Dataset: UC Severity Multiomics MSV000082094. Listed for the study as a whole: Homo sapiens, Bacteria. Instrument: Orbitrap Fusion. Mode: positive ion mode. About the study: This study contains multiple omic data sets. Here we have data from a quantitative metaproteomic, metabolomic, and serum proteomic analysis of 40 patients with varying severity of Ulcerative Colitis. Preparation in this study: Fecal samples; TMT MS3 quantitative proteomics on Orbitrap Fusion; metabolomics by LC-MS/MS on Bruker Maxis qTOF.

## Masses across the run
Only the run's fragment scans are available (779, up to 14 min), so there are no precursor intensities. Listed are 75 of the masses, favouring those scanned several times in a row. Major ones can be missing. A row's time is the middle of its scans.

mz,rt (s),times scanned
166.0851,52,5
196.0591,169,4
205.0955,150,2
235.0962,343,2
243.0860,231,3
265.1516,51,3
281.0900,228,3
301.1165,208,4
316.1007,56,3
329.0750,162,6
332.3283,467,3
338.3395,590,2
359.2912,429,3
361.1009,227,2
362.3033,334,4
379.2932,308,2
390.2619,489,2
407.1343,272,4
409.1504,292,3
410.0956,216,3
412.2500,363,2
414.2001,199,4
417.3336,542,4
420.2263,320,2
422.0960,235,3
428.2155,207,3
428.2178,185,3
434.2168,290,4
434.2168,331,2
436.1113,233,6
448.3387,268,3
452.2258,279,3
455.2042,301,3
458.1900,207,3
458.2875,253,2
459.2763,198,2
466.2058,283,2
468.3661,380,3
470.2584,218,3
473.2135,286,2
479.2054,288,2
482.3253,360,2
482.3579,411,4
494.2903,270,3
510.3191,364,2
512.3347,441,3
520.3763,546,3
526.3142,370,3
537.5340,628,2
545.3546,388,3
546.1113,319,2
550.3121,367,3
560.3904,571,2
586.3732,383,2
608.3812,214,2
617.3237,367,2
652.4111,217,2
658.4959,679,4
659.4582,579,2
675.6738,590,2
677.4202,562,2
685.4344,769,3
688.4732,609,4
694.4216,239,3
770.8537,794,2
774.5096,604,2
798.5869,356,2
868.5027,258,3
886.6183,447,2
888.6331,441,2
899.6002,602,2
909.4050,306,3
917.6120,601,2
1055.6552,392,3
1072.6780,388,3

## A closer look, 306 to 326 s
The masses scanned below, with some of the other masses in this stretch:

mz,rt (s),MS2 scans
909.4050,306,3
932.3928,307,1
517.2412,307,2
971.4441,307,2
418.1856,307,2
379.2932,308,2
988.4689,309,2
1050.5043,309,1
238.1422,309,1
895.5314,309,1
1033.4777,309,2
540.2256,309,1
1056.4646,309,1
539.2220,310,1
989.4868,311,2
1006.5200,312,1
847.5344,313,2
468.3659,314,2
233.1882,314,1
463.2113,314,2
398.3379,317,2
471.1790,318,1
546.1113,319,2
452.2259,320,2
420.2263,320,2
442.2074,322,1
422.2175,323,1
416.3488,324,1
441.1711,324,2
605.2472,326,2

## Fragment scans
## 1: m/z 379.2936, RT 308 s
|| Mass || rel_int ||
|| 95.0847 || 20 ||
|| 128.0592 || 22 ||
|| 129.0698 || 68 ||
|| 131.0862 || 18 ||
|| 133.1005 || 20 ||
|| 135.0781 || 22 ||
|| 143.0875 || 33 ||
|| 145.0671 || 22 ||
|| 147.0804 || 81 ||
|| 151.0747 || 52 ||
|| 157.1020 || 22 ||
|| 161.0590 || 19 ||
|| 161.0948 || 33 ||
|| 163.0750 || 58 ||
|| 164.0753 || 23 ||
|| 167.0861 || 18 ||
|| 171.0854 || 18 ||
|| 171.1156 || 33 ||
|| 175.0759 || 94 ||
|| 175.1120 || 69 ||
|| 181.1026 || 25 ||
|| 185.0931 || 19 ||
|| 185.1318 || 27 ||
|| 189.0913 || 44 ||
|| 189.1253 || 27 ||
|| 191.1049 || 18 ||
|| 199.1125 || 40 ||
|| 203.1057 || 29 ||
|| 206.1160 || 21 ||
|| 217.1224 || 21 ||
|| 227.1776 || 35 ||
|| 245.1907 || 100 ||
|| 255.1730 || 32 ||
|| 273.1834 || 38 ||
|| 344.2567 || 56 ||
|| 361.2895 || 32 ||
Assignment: Precursor loses H2O + NH3 to 344.2567. Small ions: 171.1156 C13H15+, 133.1005 C10H13+, 129.0698 C10H9+, 95.0847 C7H11+.

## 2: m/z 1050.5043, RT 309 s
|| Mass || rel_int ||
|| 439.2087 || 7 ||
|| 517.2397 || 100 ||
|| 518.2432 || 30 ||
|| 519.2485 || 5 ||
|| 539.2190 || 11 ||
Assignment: Best ion formula, uncertain: C56H76NO18+. Another ion of the same compound would help confirm this. Confidence 0.79.
Assigned peaks: m/z 517.2397 C28H37O9+; m/z 439.2087 C26H31O6+

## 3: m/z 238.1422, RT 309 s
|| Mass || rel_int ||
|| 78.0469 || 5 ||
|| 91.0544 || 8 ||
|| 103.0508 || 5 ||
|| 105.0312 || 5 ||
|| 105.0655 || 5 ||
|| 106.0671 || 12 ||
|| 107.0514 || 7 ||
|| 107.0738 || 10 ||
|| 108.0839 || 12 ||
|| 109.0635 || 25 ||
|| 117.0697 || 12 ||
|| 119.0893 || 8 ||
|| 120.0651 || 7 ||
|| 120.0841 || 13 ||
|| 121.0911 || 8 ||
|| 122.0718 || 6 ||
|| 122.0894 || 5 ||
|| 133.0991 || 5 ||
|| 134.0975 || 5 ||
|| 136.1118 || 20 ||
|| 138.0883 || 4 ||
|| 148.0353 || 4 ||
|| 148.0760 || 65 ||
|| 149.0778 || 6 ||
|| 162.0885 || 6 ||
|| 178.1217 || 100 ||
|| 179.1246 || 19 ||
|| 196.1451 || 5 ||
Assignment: Ion C13H20NO3+, likely [M+H]+ of C13H19NO3; structure open. Confidence 0.92.
Assigned peaks: m/z 178.1217 C11H16NO+ (loss of C2H4O2); m/z 148.0760 C9H10NO+ (loss of C4H10O2); m/z 136.1118 C9H14N+; m/z 120.0651 C4H10NO3+; m/z 117.0697 C9H9+; m/z 109.0635 C7H9O+; m/z 91.0544 C7H7+

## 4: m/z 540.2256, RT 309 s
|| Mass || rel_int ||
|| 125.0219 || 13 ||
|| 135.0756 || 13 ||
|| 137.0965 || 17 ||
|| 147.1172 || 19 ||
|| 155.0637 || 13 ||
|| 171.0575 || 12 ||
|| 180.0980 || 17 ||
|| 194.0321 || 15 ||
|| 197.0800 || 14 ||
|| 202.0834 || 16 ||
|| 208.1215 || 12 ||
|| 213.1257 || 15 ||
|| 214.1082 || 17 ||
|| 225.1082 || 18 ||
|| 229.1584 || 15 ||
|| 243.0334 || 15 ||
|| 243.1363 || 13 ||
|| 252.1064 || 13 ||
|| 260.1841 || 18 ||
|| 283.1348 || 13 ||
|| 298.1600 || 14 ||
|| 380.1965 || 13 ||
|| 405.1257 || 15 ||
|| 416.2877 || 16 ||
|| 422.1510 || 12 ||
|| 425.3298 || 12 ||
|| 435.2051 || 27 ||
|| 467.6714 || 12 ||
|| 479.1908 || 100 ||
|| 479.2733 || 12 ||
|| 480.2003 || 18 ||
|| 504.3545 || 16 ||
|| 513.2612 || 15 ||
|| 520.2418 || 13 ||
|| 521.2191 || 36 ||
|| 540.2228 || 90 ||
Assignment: Small ions: 147.1172 C11H15+, 137.0965 C9H13O+.

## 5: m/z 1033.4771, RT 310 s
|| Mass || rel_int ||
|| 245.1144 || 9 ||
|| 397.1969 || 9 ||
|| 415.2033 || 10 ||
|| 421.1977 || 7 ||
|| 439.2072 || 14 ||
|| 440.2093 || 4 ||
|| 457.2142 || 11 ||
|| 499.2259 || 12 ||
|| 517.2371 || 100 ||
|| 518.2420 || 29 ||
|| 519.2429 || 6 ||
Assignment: The ion is C56H73O18+. Confidence 0.97.
Assigned peaks: m/z 499.2259 C35H31O3+; m/z 457.2142 C33H29O2+; m/z 439.2072 C26H31O6+; m/z 421.1977 C26H29O5+; m/z 415.2033 C31H27O+; m/z 397.1969 C24H29O5+; m/z 245.1144 C15H17O3+

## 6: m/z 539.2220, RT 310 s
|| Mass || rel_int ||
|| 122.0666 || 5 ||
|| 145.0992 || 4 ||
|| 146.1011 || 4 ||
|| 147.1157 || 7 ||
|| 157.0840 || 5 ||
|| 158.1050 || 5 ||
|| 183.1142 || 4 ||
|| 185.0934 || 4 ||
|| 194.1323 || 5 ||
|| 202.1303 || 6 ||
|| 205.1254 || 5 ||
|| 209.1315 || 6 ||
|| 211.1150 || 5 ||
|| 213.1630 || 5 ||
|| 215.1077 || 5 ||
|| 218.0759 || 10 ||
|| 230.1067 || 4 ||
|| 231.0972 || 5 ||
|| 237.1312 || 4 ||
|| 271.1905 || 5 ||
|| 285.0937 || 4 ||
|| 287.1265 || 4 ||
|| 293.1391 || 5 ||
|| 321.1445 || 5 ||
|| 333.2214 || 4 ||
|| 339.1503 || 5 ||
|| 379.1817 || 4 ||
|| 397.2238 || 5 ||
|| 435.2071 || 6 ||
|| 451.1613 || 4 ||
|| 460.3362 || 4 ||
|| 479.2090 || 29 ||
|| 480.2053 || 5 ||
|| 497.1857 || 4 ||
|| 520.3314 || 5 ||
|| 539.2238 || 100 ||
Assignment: The ion is C28H36NaO9+. Another ion of the same compound would help confirm this.

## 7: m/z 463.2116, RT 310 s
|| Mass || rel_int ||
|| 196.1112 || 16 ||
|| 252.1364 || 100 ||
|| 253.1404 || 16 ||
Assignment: desmethyl loperamide, CNC(=O)C(CCN1CCC(O)(c2ccc(Cl)cc2)CC1)(c1ccccc1)c1ccccc1; C28H31ClN2O2, [M+H]+. No standard was run. Confidence 0.99. Likely class: Benzene and substituted derivatives.
Ranked candidates for C28H31ClN2O2 [M+H]+: desmethyl loperamide, CNC(=O)C(CCN1CCC(O)(c2ccc(Cl)cc2)CC1)(c1ccccc1)c1ccccc1 0.99; something else 0.01
Assigned peaks: m/z 252.1364 C17H18NO+ from *CCC(C(=O)NC)(c1ccccc1)c1ccccc1; m/z 196.1112 C14H14N+

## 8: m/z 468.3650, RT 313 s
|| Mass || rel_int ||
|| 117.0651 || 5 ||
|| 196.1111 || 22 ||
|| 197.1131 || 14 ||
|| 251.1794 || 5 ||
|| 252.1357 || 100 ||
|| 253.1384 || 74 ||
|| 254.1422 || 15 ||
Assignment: Best ion formula, uncertain: C27H50NO5+.

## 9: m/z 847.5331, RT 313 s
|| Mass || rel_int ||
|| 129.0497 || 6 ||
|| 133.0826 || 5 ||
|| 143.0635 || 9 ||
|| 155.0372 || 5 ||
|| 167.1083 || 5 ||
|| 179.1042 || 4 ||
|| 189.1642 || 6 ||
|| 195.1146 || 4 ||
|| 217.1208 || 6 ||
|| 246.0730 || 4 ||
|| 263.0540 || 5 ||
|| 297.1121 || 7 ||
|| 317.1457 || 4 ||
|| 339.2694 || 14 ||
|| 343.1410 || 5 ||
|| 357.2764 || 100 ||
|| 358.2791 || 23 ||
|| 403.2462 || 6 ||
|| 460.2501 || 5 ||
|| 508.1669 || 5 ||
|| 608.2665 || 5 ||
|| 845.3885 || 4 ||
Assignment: Best ion formula, uncertain: C48H79O10S+. Confidence 0.66.
Assigned peaks: m/z 357.2764 C24H37O2+; m/z 343.1410 C13H27O8S+; m/z 339.2694 C21H39OS+; m/z 263.0540 C13H11O6+; m/z 217.1208 C14H17O2+; m/z 195.1146 C15H15+; m/z 189.1642 C14H21+; m/z 155.0372 C4H11O4S+

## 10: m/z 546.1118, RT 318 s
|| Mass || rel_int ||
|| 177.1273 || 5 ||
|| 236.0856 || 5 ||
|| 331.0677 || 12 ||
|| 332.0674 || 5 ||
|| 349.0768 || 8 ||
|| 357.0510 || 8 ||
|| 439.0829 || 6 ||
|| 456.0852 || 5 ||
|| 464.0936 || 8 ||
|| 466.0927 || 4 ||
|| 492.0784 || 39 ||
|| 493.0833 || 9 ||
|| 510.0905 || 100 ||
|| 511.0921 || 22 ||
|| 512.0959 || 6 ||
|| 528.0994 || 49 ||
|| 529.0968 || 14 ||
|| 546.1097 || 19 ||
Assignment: Ion C27H20N3O10+, likely [M+H]+ of C27H19N3O10; structure open. Confidence 0.84.
Ranked candidates for C27H19N3O10 [M+H]+: O=C(O)c1cc(N=C2C=C(Nc3ccc(O)c(C(=O)O)c3)C(=Nc3ccc(O)c(C(=O)O)c3)C=C2O)ccc1O 0.16; something else 0.84
Assigned peaks: m/z 546.1097 precursor; m/z 528.0994 C27H18N3O9+ (loss of H2O); m/z 510.0905 C27H16N3O8+ (loss of 2 H2O); m/z 492.0784 C27H14N3O7+ (loss of 3 H2O); m/z 464.0936 C24H18NO9+ (loss of C3H2N2O)

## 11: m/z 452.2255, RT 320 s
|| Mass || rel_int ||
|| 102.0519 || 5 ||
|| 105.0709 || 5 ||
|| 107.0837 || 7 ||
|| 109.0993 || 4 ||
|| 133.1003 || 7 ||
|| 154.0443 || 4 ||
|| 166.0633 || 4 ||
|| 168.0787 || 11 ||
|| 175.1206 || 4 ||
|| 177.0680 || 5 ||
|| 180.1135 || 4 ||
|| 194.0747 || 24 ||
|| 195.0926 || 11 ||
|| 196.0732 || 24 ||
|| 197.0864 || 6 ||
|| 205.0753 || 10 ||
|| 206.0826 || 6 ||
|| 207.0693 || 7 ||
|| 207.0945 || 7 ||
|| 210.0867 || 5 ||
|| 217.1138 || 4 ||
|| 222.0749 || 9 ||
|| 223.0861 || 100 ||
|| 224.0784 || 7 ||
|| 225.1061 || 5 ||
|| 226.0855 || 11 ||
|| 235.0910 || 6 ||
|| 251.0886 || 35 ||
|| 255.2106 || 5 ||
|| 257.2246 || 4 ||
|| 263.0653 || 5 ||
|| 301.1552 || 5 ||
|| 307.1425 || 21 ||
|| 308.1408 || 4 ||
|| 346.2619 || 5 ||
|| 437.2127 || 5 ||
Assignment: Best ion formula, uncertain: C24H30N5O4+. Confidence 0.59.
Ranked candidates for C24H29N5O4 [M+H]+: CCCCC(=O)N(Cc1ccc(-c2ccccc2-c2nn[nH]n2)c(O)c1)C(C(=O)O)C(C)C (in silico) 0.09; CCCCC(=O)N(Cc1ccc(-c2ccccc2-c2nn[nH]n2)cc1O)C(C(=O)O)C(C)C (in silico) 0.04; something else 0.87
Assigned peaks: m/z 307.1425 C19H19N2O2+; m/z 255.2106 C19H27+; m/z 251.0886 C11H13N3O4+•; m/z 226.0855 C14H12NO2+; m/z 223.0861 C14H11N2O+; m/z 210.0867 C9H12N3O3+; m/z 205.0753 C14H9N2+; m/z 177.0680 C14H9+; m/z 168.0787 C12H10N+; m/z 166.0633 C12H8N+; m/z 133.1003 C10H13+

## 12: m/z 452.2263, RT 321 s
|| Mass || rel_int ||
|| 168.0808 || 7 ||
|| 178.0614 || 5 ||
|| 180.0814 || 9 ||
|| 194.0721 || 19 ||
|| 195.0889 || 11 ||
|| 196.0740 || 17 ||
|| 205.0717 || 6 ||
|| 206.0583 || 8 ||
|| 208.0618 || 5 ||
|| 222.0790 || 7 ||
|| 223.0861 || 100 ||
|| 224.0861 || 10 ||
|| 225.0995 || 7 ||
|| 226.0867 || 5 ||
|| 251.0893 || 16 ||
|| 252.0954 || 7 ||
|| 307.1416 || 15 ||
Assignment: Ion C24H30N5O4+, likely [M+H]+ of C24H29N5O4; structure open. Confidence 0.95. Likely class: Carboxylic acids and derivatives.
Ranked candidates for C24H29N5O4 [M+H]+: CCCCC(=O)N(Cc1ccc(-c2ccccc2-c2nn[nH]n2)c(O)c1)C(C(=O)O)C(C)C (in silico) 0.09; Valeryl-4-hydroxyvalsartan, CC(O)CCC(=O)N(Cc1ccc(-c2ccccc2-c2nn[nH]n2)cc1)C(C(=O)O)C(C)C 0.04; something else 0.87
Assigned peaks: m/z 307.1416 C19H19N2O2+; m/z 251.0893 C11H13N3O4+•; m/z 226.0867 C14H12NO2+; m/z 223.0861 C14H11N2O+; m/z 208.0618 C11H6N5+; m/z 206.0583 C14H8NO+; m/z 205.0717 C9H9N4O2+; m/z 196.0740 C13H10NO+; m/z 195.0889 C10H13NO3+•; m/z 194.0721 C14H10O+•; m/z 168.0808 C12H10N+

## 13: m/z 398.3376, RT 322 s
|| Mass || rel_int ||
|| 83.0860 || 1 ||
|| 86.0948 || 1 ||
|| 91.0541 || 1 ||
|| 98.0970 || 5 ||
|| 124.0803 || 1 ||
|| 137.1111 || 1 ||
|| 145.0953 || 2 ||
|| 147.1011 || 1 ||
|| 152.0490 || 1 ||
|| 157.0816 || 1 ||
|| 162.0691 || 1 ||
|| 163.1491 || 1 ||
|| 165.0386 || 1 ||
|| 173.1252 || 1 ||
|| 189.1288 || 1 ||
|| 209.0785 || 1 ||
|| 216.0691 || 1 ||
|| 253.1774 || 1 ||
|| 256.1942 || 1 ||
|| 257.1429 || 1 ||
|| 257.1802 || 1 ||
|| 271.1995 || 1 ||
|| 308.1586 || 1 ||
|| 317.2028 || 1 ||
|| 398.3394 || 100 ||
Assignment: Small ions: 145.0953 C6H13N2O2+, 98.0970 C6H12N+, 91.0541 C7H7+, 86.0948 C5H12N+, 83.0860 C6H11+.

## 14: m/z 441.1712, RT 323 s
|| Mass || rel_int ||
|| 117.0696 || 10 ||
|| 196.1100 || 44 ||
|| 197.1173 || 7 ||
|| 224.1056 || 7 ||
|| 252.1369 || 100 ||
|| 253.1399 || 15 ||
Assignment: Precursor loses C12H20O10 to 117.0696. Small ions: 117.0696 C9H9+.

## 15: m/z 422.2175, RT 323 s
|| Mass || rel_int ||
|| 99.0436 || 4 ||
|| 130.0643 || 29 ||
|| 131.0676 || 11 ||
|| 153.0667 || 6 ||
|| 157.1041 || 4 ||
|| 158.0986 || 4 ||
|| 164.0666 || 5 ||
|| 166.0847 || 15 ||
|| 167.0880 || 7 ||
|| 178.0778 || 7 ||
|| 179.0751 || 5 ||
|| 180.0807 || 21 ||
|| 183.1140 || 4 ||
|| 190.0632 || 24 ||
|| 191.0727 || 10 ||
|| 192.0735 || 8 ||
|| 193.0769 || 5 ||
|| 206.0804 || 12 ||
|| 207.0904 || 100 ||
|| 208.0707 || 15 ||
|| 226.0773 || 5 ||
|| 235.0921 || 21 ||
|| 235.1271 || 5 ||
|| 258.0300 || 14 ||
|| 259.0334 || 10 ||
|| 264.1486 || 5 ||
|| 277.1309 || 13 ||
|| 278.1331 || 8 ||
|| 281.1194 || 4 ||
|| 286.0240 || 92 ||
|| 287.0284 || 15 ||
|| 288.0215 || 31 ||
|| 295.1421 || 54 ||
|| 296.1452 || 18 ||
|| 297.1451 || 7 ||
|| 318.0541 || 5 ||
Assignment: Tentatively CCCC(=O)N(Cc1ccc(-c2ccccc2-c2nn[nH]n2)cc1)C(C(=O)O)C(C)C or a related isomer (C23H27N5O3, [M+H]+). Confidence 0.50. Likely class: Carboxylic acids and derivatives.
Ranked candidates for C23H27N5O3 [M+H]+: CCCC(=O)N(Cc1ccc(-c2ccccc2-c2nn[nH]n2)cc1)C(C(=O)O)C(C)C 0.40; CCCCN(Cc1ccc(-c2ccccc2-c2nn[nH]n2)cc1)C(=O)C(CC)C(=O)O 0.03; something else 0.57
Assigned peaks: m/z 295.1421 C18H19N2O2+; m/z 264.1486 C17H18N3+; m/z 208.0707 C9H10N3O3+; m/z 207.0904 C14H11N2+; m/z 206.0804 C11H12NO3+; m/z 190.0632 C14H8N+; m/z 180.0807 C13H10N+; m/z 166.0847 C9H12NO2+; m/z 130.0643 C9H8N+; m/z 99.0436 C5H7O2+

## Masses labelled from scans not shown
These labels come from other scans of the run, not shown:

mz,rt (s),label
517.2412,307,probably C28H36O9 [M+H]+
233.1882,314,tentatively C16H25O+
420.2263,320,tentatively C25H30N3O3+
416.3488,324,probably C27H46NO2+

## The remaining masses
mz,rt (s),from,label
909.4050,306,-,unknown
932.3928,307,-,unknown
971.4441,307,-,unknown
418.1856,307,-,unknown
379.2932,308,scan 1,unknown
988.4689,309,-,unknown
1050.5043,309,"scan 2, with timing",probably [2M+NH4]+ of the molecule that gives 517.2412 (C28H36O9)
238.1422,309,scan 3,probably C13H19NO3 [M+H]+
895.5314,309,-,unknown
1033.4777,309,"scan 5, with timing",probably [2M+H]+ of the molecule that gives 517.2412 (C28H36O9)
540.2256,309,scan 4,unknown
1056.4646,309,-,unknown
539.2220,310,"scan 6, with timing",probably [M+Na]+ of the molecule that gives 517.2412 (C28H36O9)
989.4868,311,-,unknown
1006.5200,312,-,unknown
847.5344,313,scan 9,tentatively C48H79O10S+
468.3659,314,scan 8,tentatively C27H50NO5+
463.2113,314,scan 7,"desmethyl loperamide, C28H31ClN2O2 [M+H]+"
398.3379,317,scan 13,unknown
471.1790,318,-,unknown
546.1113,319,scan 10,probably C27H19N3O10 [M+H]+
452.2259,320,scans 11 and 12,probably C24H29N5O4 [M+H]+
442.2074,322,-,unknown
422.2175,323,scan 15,"tentatively CCCC(=O)N(Cc1ccc(-c2ccccc2-c2nn[nH]n2)cc1)C(C(=O)O)C(C)C or an isomer, C23H27N5O3 [M+H]+"
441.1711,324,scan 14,unknown
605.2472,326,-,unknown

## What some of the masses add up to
- At 307 s, 4 masses probably come from one molecule, C28H36O9: 517.2412 [M+H]+, 539.2220 [M+Na]+, 1033.4777 [2M+H]+ and 1050.5043 [2M+NH4]+.